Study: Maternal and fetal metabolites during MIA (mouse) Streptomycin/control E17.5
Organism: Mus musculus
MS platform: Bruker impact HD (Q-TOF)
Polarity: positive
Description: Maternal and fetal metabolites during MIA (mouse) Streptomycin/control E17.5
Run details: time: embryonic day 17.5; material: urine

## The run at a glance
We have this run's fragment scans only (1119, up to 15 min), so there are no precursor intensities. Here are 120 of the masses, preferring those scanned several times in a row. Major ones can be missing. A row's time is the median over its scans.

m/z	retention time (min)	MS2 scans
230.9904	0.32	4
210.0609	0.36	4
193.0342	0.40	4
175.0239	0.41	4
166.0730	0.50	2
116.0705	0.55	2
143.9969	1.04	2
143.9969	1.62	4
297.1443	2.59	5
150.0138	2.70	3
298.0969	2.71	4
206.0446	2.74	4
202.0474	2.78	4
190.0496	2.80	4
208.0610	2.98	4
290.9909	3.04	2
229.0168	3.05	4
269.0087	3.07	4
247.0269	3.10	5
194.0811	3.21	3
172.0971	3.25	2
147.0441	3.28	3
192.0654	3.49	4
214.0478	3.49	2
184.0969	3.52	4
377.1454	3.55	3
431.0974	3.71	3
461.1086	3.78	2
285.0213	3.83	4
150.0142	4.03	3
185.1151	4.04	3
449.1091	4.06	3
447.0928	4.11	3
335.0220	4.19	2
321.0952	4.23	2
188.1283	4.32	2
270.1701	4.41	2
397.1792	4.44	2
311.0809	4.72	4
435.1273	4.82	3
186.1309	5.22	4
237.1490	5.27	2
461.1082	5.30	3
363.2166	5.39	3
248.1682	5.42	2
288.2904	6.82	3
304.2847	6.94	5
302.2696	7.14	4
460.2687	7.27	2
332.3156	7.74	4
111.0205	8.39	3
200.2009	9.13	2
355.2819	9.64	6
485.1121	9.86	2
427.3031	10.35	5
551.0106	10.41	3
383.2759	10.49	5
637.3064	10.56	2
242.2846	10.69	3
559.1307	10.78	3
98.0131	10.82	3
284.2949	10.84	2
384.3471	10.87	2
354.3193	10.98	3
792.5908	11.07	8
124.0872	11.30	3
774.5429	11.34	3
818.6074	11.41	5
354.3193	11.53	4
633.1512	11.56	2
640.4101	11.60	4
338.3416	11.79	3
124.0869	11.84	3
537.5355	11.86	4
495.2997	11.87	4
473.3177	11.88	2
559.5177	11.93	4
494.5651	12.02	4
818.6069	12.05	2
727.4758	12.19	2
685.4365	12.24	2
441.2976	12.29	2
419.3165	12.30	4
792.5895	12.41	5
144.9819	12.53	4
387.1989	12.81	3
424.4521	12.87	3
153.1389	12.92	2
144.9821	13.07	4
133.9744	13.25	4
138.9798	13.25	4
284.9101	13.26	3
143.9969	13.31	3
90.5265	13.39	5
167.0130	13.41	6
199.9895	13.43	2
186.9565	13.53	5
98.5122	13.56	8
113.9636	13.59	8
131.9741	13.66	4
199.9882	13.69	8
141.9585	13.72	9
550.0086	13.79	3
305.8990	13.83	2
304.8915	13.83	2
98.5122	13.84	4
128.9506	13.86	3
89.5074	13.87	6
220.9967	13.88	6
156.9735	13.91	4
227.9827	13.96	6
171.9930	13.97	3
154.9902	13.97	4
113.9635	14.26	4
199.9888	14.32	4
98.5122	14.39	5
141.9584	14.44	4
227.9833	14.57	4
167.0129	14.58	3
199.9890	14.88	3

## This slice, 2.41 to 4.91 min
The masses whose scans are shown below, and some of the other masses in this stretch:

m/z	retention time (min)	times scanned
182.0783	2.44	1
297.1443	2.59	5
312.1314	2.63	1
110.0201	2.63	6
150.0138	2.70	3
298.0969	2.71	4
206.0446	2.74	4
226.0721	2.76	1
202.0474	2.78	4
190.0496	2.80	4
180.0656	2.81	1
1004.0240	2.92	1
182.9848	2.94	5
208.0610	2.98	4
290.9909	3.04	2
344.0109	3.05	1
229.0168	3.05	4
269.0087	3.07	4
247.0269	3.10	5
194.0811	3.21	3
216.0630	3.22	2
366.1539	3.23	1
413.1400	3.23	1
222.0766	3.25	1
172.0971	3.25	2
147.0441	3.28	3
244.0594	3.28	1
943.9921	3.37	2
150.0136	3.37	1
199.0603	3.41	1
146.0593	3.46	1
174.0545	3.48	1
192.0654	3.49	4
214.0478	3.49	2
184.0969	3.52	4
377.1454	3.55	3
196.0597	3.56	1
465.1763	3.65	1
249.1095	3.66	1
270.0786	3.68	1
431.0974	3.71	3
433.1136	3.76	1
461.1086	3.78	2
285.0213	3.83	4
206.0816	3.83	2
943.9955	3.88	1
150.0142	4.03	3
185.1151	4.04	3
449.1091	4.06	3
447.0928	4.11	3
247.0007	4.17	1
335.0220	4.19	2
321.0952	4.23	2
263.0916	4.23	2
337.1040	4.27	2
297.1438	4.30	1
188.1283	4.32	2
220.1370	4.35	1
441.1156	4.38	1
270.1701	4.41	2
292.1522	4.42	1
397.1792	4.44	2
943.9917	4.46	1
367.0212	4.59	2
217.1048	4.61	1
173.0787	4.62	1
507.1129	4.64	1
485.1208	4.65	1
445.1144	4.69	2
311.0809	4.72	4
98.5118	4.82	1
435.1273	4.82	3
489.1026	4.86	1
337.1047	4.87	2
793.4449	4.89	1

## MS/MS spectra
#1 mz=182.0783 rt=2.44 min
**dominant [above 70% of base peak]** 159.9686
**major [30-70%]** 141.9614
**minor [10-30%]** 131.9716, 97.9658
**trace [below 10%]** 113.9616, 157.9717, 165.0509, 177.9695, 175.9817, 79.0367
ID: Reads as inorganic or metal-containing ion. Confidence 0.80.

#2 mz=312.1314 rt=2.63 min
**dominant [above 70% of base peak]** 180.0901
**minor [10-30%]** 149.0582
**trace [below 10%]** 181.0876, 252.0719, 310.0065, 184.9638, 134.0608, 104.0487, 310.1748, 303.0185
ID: Neutral losses: C5H8O4 to 180.0901. Tentatively N2,N2-Dimethylguanosine, CN(C)c1nc2c(ncn2C2OC(CO)C(O)C2O)c(=O)[nH]1 or a related isomer (C12H17N5O5, [M+H]+). Confidence 0.53.
Ranked candidates for C12H17N5O5 [M+H]+:
N2,N2-Dimethylguanosine, CN(C)c1nc2c(ncn2C2OC(CO)C(O)C2O)c(=O)[nH]1 (0.46)
not listed (0.54)

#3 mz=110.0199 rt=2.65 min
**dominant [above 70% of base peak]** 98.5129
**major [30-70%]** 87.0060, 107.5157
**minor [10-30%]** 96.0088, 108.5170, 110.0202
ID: Reads as inorganic or metal-containing ion. This scan alone may not settle the call. Confidence 0.79.

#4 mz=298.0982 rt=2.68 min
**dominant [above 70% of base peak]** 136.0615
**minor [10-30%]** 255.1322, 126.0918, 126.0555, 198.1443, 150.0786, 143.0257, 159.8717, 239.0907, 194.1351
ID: [M+H]+ of C11H15N5O3S; best candidate, uncertain: 5'-methylthioadenosine, CSCC1OC(n2cnc3c(N)ncnc32)C(O)C1O. This scan alone may not settle the call. Confidence 0.62.
Ranked candidates for C11H15N5O3S [M+H]+:
5'-methylthioadenosine, CSCC1OC(n2cnc3c(N)ncnc32)C(O)C1O (0.62)
not listed (0.38)

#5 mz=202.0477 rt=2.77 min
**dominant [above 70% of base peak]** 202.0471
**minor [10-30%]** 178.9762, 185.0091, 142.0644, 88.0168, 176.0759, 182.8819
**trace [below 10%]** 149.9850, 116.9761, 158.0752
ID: Composition C9H9NNaO3+; not identified further. This ion alone may not settle the call.

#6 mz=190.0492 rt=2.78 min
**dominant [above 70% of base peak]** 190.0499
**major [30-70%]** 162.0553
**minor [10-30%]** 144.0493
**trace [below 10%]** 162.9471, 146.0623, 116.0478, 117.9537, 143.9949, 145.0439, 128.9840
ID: Neutral losses: CO to 162.0553, C2H2O3 to 116.0478. [M+H]+ of C10H7NO3; best candidate, uncertain: Kynurenic acid, O=C(O)c1cc(=O)c2ccccc2[nH]1. This scan alone may not settle the call. Confidence 0.54.
Ranked candidates for C10H7NO3 [M+H]+:
Kynurenic acid, O=C(O)c1cc(=O)c2ccccc2[nH]1 (0.54)
not listed (0.46)

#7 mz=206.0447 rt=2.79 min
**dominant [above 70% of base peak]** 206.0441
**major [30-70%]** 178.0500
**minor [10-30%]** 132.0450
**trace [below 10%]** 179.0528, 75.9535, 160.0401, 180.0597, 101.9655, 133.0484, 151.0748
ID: Neutral losses: CO to 178.0500, C2H2O3 to 132.0450. Ion C10H8NO4+, likely [M+H]+ of C10H7NO4; structure open. This scan alone may not settle the call. Confidence 0.93.
Ranked candidates for C10H7NO4 [M+H]+:
xanthurenic acid, O=C(O)c1cc(O)c2cccc(O)c2n1 (0.47)
6-hydroxykynurenic acid, O=C(O)c1cc(=O)c2cc(O)ccc2[nH]1 (0.04)
not listed (0.49)

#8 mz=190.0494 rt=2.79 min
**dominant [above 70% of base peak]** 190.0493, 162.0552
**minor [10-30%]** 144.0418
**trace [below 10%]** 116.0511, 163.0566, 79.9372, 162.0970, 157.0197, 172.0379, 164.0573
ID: Neutral losses: CO to 162.0552. [M+H]+ of C10H7NO3; best candidate, uncertain: Kynurenic acid, O=C(O)c1cc(=O)c2ccccc2[nH]1. This scan alone may not settle the call. Confidence 0.60.
Ranked candidates for C10H7NO3 [M+H]+:
Kynurenic acid, O=C(O)c1cc(=O)c2ccccc2[nH]1 (0.60)
not listed (0.40)

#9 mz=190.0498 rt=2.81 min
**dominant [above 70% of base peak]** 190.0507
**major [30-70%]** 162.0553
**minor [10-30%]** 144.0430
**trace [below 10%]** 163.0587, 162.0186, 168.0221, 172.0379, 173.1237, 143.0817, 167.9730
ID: Neutral losses: CO to 162.0553, C2H4 to 162.0186. Ion C10H8NO3+, likely [M+H]+ of C10H7NO3; structure open. Confidence 0.92. Likely class: Quinolines and derivatives. This scan alone may not settle the call.

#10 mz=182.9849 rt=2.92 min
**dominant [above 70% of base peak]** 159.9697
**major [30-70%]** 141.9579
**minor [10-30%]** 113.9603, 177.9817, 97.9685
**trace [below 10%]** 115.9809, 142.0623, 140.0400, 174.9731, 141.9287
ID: Reads as inorganic or metal-containing ion. Confidence 0.80.

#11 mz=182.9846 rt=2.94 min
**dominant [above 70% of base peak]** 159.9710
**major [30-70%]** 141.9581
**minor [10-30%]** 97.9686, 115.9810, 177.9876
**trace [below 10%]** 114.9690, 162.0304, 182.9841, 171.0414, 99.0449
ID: Reads as inorganic or metal-containing ion. Confidence 0.80.

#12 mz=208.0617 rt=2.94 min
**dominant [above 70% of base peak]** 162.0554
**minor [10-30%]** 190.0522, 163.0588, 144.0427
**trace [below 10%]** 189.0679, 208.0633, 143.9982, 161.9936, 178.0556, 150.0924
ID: Neutral losses: H2O to 190.0522, CH2O2 to 162.0554. Tentative composition C10H10NO4+. This scan alone may not settle the call. Confidence 0.71.

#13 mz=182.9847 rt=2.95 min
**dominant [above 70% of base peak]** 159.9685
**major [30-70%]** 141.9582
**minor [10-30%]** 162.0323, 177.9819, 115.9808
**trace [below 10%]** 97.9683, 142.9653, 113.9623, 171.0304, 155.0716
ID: Reads as inorganic or metal-containing ion. Confidence 0.80.

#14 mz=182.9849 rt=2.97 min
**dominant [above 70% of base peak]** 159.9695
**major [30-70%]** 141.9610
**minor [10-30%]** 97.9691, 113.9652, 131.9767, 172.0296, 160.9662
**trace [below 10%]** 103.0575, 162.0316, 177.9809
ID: Reads as inorganic or metal-containing ion. Confidence 0.80.

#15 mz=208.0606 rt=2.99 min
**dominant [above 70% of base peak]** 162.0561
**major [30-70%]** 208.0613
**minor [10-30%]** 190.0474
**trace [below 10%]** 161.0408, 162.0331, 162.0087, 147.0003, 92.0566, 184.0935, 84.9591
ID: Neutral losses: CH2O2 to 162.0561. Ion C10H10NO4+, likely [M+H]+ of C10H9NO4; structure open. This scan alone may not settle the call. Confidence 0.91.
Ranked candidates for C10H9NO4 [M+H]+:
2-(6-hydroxy-2-oxo-1,3-dihydroindol-3-yl)acetic acid, O=C(O)CC1C(=O)Nc2cc(O)ccc21 (0.07)
2-(7-hydroxy-2-oxo-1,3-dihydroindol-3-yl)acetic acid, O=C(O)CC1C(=O)Nc2c(O)cccc21 (0.06)
2-(5-hydroxy-2-oxo-1,3-dihydroindol-3-yl)acetic acid, O=C(O)CC1C(=O)Nc2ccc(O)cc21 (in silico) (0.04)
not listed (0.83)

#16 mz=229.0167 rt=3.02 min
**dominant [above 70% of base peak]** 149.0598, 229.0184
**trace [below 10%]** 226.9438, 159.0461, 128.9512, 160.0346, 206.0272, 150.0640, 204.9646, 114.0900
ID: Neutral losses: SO3 to 149.0598. Tentatively 3-(3-Hydroxyphenyl)propionic acid sulfate, O=C(O)CCc1cccc(OS(=O)(=O)O)c1 or a related isomer (C9H10O6S, [M+H-H2O]+). This ion alone may not settle the call. Confidence 0.52.

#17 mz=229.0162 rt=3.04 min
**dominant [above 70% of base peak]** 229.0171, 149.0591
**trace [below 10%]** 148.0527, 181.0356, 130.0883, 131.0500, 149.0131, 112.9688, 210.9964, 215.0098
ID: Neutral losses: SO3 to 149.0591. Tentatively 3-(3-Hydroxyphenyl)propionic acid sulfate, O=C(O)CCc1cccc(OS(=O)(=O)O)c1 or a related isomer (C9H10O6S, [M+H-H2O]+). This ion alone may not settle the call. Confidence 0.51.

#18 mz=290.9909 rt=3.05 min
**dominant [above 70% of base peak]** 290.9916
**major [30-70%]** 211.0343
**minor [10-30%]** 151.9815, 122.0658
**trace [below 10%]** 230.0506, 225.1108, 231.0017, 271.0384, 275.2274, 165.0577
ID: Neutral losses: SO3 to 211.0343.

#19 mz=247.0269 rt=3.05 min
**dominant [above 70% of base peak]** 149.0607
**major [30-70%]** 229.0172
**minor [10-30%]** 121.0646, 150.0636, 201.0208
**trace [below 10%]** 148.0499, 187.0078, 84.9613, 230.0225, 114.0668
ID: Appears at about the same time as scan 16, and together they fit one molecule, C9H10O6S, as [M+H-H2O]+ there and [M+H]+ here. Neutral losses: H2O to 229.0172, CH2O2 to 201.0208. [M+H]+ of C9H10O6S, probably 3-(3-Hydroxyphenyl)propionic acid sulfate, O=C(O)CCc1cccc(OS(=O)(=O)O)c1. Confidence 0.74.
Ranked candidates for C9H10O6S [M+H]+:
3-(3-Hydroxyphenyl)propionic acid sulfate, O=C(O)CCc1cccc(OS(=O)(=O)O)c1 (0.74)
not listed (0.26)

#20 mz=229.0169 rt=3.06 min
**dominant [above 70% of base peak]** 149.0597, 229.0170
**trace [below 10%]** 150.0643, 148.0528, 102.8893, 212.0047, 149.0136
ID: Appears at about the same time as scan 19, and together they fit one molecule, C9H10O6S, as [M+H]+ there and [M+H-H2O]+ here. Neutral losses: SO3 to 149.0597. Tentatively 3-(3-Hydroxyphenyl)propionic acid sulfate, O=C(O)CCc1cccc(OS(=O)(=O)O)c1 or a related isomer (C9H10O6S, [M+H-H2O]+). This ion alone may not settle the call. Confidence 0.53.

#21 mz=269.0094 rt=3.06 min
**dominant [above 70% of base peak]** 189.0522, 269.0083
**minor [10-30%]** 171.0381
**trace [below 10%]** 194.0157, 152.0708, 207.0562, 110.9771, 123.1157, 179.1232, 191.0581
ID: Elutes with scan 19, and the two masses fit one molecule, C9H10O6S, as [M+H]+ there and [M+Na]+ here. The ion is then C9H10NaO6S+.

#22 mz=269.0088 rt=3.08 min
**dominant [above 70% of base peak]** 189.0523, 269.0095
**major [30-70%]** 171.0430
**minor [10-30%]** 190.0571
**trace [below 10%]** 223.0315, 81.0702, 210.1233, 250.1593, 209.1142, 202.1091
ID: Appears at about the same time as scan 19, and together they fit one molecule, C9H10O6S, as [M+H]+ there and [M+Na]+ here. Neutral losses: SO3 to 189.0523. [M+Na]+ of C9H10O6S, probably 3-(3-Hydroxyphenyl)propionic acid sulfate, O=C(O)CCc1cccc(OS(=O)(=O)O)c1. This ion alone may not settle the call. Confidence 0.70.

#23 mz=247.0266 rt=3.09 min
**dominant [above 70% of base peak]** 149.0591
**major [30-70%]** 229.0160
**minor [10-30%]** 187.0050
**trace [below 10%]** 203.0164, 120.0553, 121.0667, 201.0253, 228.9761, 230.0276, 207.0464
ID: Comes out with scan 16, and the two masses fit one molecule, C9H10O6S, as [M+H-H2O]+ there and [M+H]+ here. The ion is then C9H11O6S+.

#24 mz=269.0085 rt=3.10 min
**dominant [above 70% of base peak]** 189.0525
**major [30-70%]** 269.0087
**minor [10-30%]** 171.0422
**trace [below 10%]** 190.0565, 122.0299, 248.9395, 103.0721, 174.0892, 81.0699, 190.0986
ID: Elutes with scan 19, and the two masses fit one molecule, C9H10O6S, as [M+H]+ there and [M+Na]+ here. Neutral losses: SO3 to 189.0525. [M+Na]+ of C9H10O6S, probably 3-(3-Hydroxyphenyl)propionic acid sulfate, O=C(O)CCc1cccc(OS(=O)(=O)O)c1. This ion alone may not settle the call. Confidence 0.70.

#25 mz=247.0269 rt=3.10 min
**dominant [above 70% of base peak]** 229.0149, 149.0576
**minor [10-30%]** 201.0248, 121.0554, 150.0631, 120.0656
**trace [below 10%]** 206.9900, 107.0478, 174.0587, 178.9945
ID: Appears at about the same time as scan 16, and the two masses fit one molecule, C9H10O6S, as [M+H-H2O]+ there and [M+H]+ here. That would make the ion C9H11O6S+.

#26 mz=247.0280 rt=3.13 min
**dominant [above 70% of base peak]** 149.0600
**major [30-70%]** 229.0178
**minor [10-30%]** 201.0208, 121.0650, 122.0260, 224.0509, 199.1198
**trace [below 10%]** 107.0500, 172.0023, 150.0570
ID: Comes out with scan 16, and the two masses fit one molecule, C9H10O6S, as [M+H-H2O]+ there and [M+H]+ here. So this ion is probably C9H11O6S+.

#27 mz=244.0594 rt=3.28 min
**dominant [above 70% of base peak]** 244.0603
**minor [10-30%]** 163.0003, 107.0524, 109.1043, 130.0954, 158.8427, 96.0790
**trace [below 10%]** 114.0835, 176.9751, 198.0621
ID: Composition C11H11NNaO4+; not identified further. This ion alone may not settle the call.

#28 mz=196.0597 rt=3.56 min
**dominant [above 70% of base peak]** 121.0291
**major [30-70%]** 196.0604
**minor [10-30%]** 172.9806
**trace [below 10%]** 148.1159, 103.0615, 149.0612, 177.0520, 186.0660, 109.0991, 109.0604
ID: Tentative composition C9H10NO4+. This scan alone may not settle the call. Confidence 0.87.

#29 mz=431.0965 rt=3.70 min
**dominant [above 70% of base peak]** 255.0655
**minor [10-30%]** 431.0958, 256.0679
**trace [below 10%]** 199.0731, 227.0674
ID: Neutral losses: C6H8O6 to 255.0655. Tentative composition C21H19O10+. This scan alone may not settle the call. Confidence 0.76.
Ranked candidates for C21H18O10 [M+H]+:
daidzein-7-o-glucuronide, O=C(O)C1OC(Oc2ccc3c(=O)c(-c4ccc(O)cc4)coc3c2)C(O)C(O)C1O (0.33)
Daidzein 4'-O-glucuronide, O=C(O)C1OC(Oc2ccc(-c3coc4cc(O)ccc4c3=O)cc2)C(O)C(O)C1O (0.04)
not listed (0.63)

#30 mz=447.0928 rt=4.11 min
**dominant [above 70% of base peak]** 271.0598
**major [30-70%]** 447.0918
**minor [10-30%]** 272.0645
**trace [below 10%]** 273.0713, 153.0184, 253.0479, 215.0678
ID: Neutral losses: C6H8O6 to 271.0598. Ion C21H19O11+, likely [M+H]+ of C21H18O11; structure open. This scan alone may not settle the call. Confidence 0.84.
Ranked candidates for C21H18O11 [M+H]+:
O=C(O)C1OC(Oc2cc(O)c3c(=O)c(-c4ccc(O)cc4)coc3c2)C(O)C(O)C1O (0.15)
not listed (0.85)

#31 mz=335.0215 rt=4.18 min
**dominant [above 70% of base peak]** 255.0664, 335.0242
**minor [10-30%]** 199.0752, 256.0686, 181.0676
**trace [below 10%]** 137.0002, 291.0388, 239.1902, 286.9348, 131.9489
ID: Neutral losses: SO3 to 255.0664. Ion C15H11O7S+, likely [M+H]+ of C15H10O7S; structure open. This scan alone may not settle the call. Confidence 0.87.
Ranked candidates for C15H10O7S [M+H]+:
Daidzein 4'-sulfate, O=c1c(-c2ccc(OS(=O)(=O)O)cc2)coc2cc(O)ccc12 (0.15)
[3-(4-hydroxyphenyl)-4-oxochromen-7-yl] hydrogen sulfate, O=c1c(-c2ccc(O)cc2)coc2cc(OS(=O)(=O)O)ccc12 (0.05)
not listed (0.80)

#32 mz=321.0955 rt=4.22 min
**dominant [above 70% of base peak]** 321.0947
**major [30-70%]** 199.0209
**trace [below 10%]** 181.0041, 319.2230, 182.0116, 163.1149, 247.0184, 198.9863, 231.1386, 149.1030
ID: Tentative composition C14H18NaO7+. This scan alone may not settle the call. Confidence 0.73.
Ranked candidates for C14H18O7 [M+Na]+:
2-Phenylethanol glucuronide, O=C(O)C1OC(OCCc2ccccc2)C(O)C(O)C1O (0.11)
Cc1ccc(OC2OC(C(=O)O)C(O)C(O)C2O)cc1C (0.09)
4-ethylphenol glucuronide, CCc1ccc(OC2OC(C(=O)O)C(O)C(O)C2O)cc1 (0.05)
3,4,5-trihydroxy-6-(1-phenylethoxy)oxane-2-carboxylic acid, CC(OC1OC(C(=O)O)C(O)C(O)C1O)c1ccccc1 (0.03)
not listed (0.72)

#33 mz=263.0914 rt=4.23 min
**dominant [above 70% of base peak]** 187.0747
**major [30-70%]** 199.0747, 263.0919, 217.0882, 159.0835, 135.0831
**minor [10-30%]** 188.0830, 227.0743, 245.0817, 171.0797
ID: Neutral losses: H2O to 245.0817, CH2O2 + H2O to 199.0747. Composition C14H15O5+; not identified further. This scan alone may not settle the call. Confidence 0.91.

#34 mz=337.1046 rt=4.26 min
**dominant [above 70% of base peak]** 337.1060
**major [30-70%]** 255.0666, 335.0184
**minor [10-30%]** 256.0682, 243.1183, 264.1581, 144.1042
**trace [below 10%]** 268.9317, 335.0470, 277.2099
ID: Tentative composition C18H18NaO5+. This scan alone may not settle the call.

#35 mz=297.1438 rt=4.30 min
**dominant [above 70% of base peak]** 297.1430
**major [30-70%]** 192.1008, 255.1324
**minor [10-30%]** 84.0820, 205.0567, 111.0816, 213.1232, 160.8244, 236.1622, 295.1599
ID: Neutral losses: C2H2O to 255.1324.

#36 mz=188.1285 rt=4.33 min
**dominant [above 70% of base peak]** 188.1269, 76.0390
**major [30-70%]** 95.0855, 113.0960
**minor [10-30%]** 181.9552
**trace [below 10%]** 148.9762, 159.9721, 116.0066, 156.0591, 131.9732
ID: Neutral losses: C2H5NO2 to 113.0960. Formula candidates: C9H18NO3+, score 0.75. The first would be C9H17NO3 as [M+H]+. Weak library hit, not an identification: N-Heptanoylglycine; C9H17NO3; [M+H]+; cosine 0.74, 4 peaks.

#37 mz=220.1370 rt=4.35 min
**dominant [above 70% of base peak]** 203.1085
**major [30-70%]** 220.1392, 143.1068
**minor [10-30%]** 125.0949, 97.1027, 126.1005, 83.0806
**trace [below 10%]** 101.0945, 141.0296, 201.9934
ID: Tentative composition C10H22NO2S+. This ion alone may not settle the call.

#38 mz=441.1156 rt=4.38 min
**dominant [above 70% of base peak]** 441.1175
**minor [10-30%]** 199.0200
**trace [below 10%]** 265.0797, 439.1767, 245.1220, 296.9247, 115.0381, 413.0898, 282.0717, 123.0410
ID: Tentative composition C21H22NaO9+.

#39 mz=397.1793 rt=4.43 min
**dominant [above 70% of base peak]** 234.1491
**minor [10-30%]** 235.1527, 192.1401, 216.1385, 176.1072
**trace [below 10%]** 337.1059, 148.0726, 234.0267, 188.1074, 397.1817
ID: Tentative composition C19H29N2O5S+. Confidence 0.81. Likely class: Carboxylic acids and derivatives.

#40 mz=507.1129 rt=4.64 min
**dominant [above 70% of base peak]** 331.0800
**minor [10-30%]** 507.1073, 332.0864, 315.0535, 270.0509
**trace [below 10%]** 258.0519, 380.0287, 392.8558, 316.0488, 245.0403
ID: Neutral losses: C6H8O6 to 331.0800. Ion C23H23O13+, likely [M+H]+ of C23H22O13; structure open. Confidence 0.83. Likely class: Flavonoids.

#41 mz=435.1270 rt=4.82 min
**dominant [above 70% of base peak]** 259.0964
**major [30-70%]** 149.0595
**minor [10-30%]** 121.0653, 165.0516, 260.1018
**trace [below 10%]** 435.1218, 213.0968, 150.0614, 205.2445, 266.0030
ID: Neutral losses: C6H8O6 to 259.0964. Ion C21H23O10+, likely [M+H]+ of C21H22O10; structure open. This scan alone may not settle the call. Confidence 0.90.
Ranked candidates for C21H22O10 [M+H]+:
CC(C(=O)c1ccc(OC2OC(C(=O)O)C(O)C(O)C2O)cc1O)c1ccc(O)cc1 (0.21)
not listed (0.79)

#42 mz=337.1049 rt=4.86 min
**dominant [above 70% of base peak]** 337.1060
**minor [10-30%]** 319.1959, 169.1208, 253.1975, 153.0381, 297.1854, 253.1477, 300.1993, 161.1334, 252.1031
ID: Tentative composition C18H18NaO5+.

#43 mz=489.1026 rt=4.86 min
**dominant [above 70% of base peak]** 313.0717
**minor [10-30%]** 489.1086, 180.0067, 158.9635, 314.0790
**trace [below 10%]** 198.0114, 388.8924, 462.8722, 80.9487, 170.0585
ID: Neutral losses: C6H8O6 to 313.0717. Tentative composition C23H21O12+. Confidence 0.61.

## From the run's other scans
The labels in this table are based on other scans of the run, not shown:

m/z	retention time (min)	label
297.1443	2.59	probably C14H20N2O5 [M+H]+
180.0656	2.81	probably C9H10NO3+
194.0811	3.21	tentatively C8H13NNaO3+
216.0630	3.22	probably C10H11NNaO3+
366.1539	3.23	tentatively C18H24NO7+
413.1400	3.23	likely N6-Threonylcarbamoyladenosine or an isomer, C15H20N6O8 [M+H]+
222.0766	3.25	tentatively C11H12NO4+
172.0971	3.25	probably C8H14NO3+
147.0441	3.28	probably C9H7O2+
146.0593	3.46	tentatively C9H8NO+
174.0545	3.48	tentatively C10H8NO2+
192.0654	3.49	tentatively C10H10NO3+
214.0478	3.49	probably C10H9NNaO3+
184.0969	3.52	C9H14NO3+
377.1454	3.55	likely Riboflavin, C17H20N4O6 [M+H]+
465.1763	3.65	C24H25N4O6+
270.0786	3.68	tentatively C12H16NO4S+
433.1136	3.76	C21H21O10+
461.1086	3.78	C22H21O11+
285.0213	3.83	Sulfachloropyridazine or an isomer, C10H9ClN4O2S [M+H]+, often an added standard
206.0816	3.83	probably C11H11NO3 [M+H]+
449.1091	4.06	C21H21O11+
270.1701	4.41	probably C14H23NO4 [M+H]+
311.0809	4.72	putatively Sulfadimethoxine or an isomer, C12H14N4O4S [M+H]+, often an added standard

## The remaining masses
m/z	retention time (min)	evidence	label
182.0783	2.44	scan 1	probably an inorganic or metal-containing ion
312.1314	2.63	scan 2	tentatively N2,N2-Dimethylguanosine or an isomer, C12H17N5O5 [M+H]+
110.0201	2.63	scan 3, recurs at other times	probably an inorganic or metal-containing ion (perhaps background, or a peak's tail)
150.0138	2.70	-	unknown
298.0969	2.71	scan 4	tentatively 5'-methylthioadenosine, C11H15N5O3S [M+H]+
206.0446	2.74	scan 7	probably C10H7NO4 [M+H]+
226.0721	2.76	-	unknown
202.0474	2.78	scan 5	probably C9H9NNaO3+
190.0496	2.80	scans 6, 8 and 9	tentatively Kynurenic acid, C10H7NO3 [M+H]+
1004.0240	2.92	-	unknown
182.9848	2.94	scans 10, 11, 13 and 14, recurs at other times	probably an inorganic or metal-containing ion (perhaps background, or a peak's tail)
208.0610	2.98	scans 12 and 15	probably C10H9NO4 [M+H]+
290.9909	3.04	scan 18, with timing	probably [M+2Na-H]+ of the molecule that gives 247.0269 (likely 3-(3-Hydroxyphenyl)propionic acid sulfate)
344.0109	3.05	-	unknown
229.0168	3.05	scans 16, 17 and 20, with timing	probably [M+H-H2O]+ of the molecule that gives 247.0269 (likely 3-(3-Hydroxyphenyl)propionic acid sulfate)
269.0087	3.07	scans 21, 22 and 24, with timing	probably [M+Na]+ of the molecule that gives 247.0269 (likely 3-(3-Hydroxyphenyl)propionic acid sulfate)
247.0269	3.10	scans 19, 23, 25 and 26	likely 3-(3-Hydroxyphenyl)propionic acid sulfate, C9H10O6S [M+H]+
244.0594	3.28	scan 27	probably C11H11NNaO4+
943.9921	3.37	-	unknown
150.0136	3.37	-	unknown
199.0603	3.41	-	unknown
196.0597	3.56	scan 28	tentatively C9H10NO4+
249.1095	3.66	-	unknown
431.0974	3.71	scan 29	tentatively C21H19O10+
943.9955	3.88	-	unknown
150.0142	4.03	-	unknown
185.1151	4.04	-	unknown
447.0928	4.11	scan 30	probably C21H18O11 [M+H]+
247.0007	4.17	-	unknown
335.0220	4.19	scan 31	probably C15H10O7S [M+H]+
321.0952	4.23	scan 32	tentatively C14H18NaO7+
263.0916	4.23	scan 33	probably C14H15O5+
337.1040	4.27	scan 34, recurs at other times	tentatively C18H18NaO5+ (perhaps background, or a peak's tail)
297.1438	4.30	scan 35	unknown
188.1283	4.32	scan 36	unknown
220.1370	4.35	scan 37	tentatively C10H22NO2S+
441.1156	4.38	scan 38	tentatively C21H22NaO9+
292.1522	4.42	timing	probably [M+Na]+ of the molecule that gives 270.1701 (C14H23NO4)
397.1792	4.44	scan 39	tentatively C19H29N2O5S+
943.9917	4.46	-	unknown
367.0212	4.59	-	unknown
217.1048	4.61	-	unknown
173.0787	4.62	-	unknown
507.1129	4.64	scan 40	probably C23H22O13 [M+H]+
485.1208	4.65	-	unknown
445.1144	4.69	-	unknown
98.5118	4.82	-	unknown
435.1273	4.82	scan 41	probably C21H22O10 [M+H]+
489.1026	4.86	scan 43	tentatively C23H21O12+
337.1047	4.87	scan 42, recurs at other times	tentatively C18H18NaO5+ (perhaps background, or a peak's tail)
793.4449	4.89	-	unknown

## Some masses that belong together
- At 3.10 min, 4 masses probably come from one molecule, likely 3-(3-Hydroxyphenyl)propionic acid sulfate (C9H10O6S): 247.0269 [M+H]+, 269.0087 [M+Na]+, 229.0168 [M+H-H2O]+ and 290.9909 [M+2Na-H]+.
- At 4.41 min, 2 masses probably come from one molecule, C14H23NO4: 270.1701 [M+H]+ and 292.1522 [M+Na]+.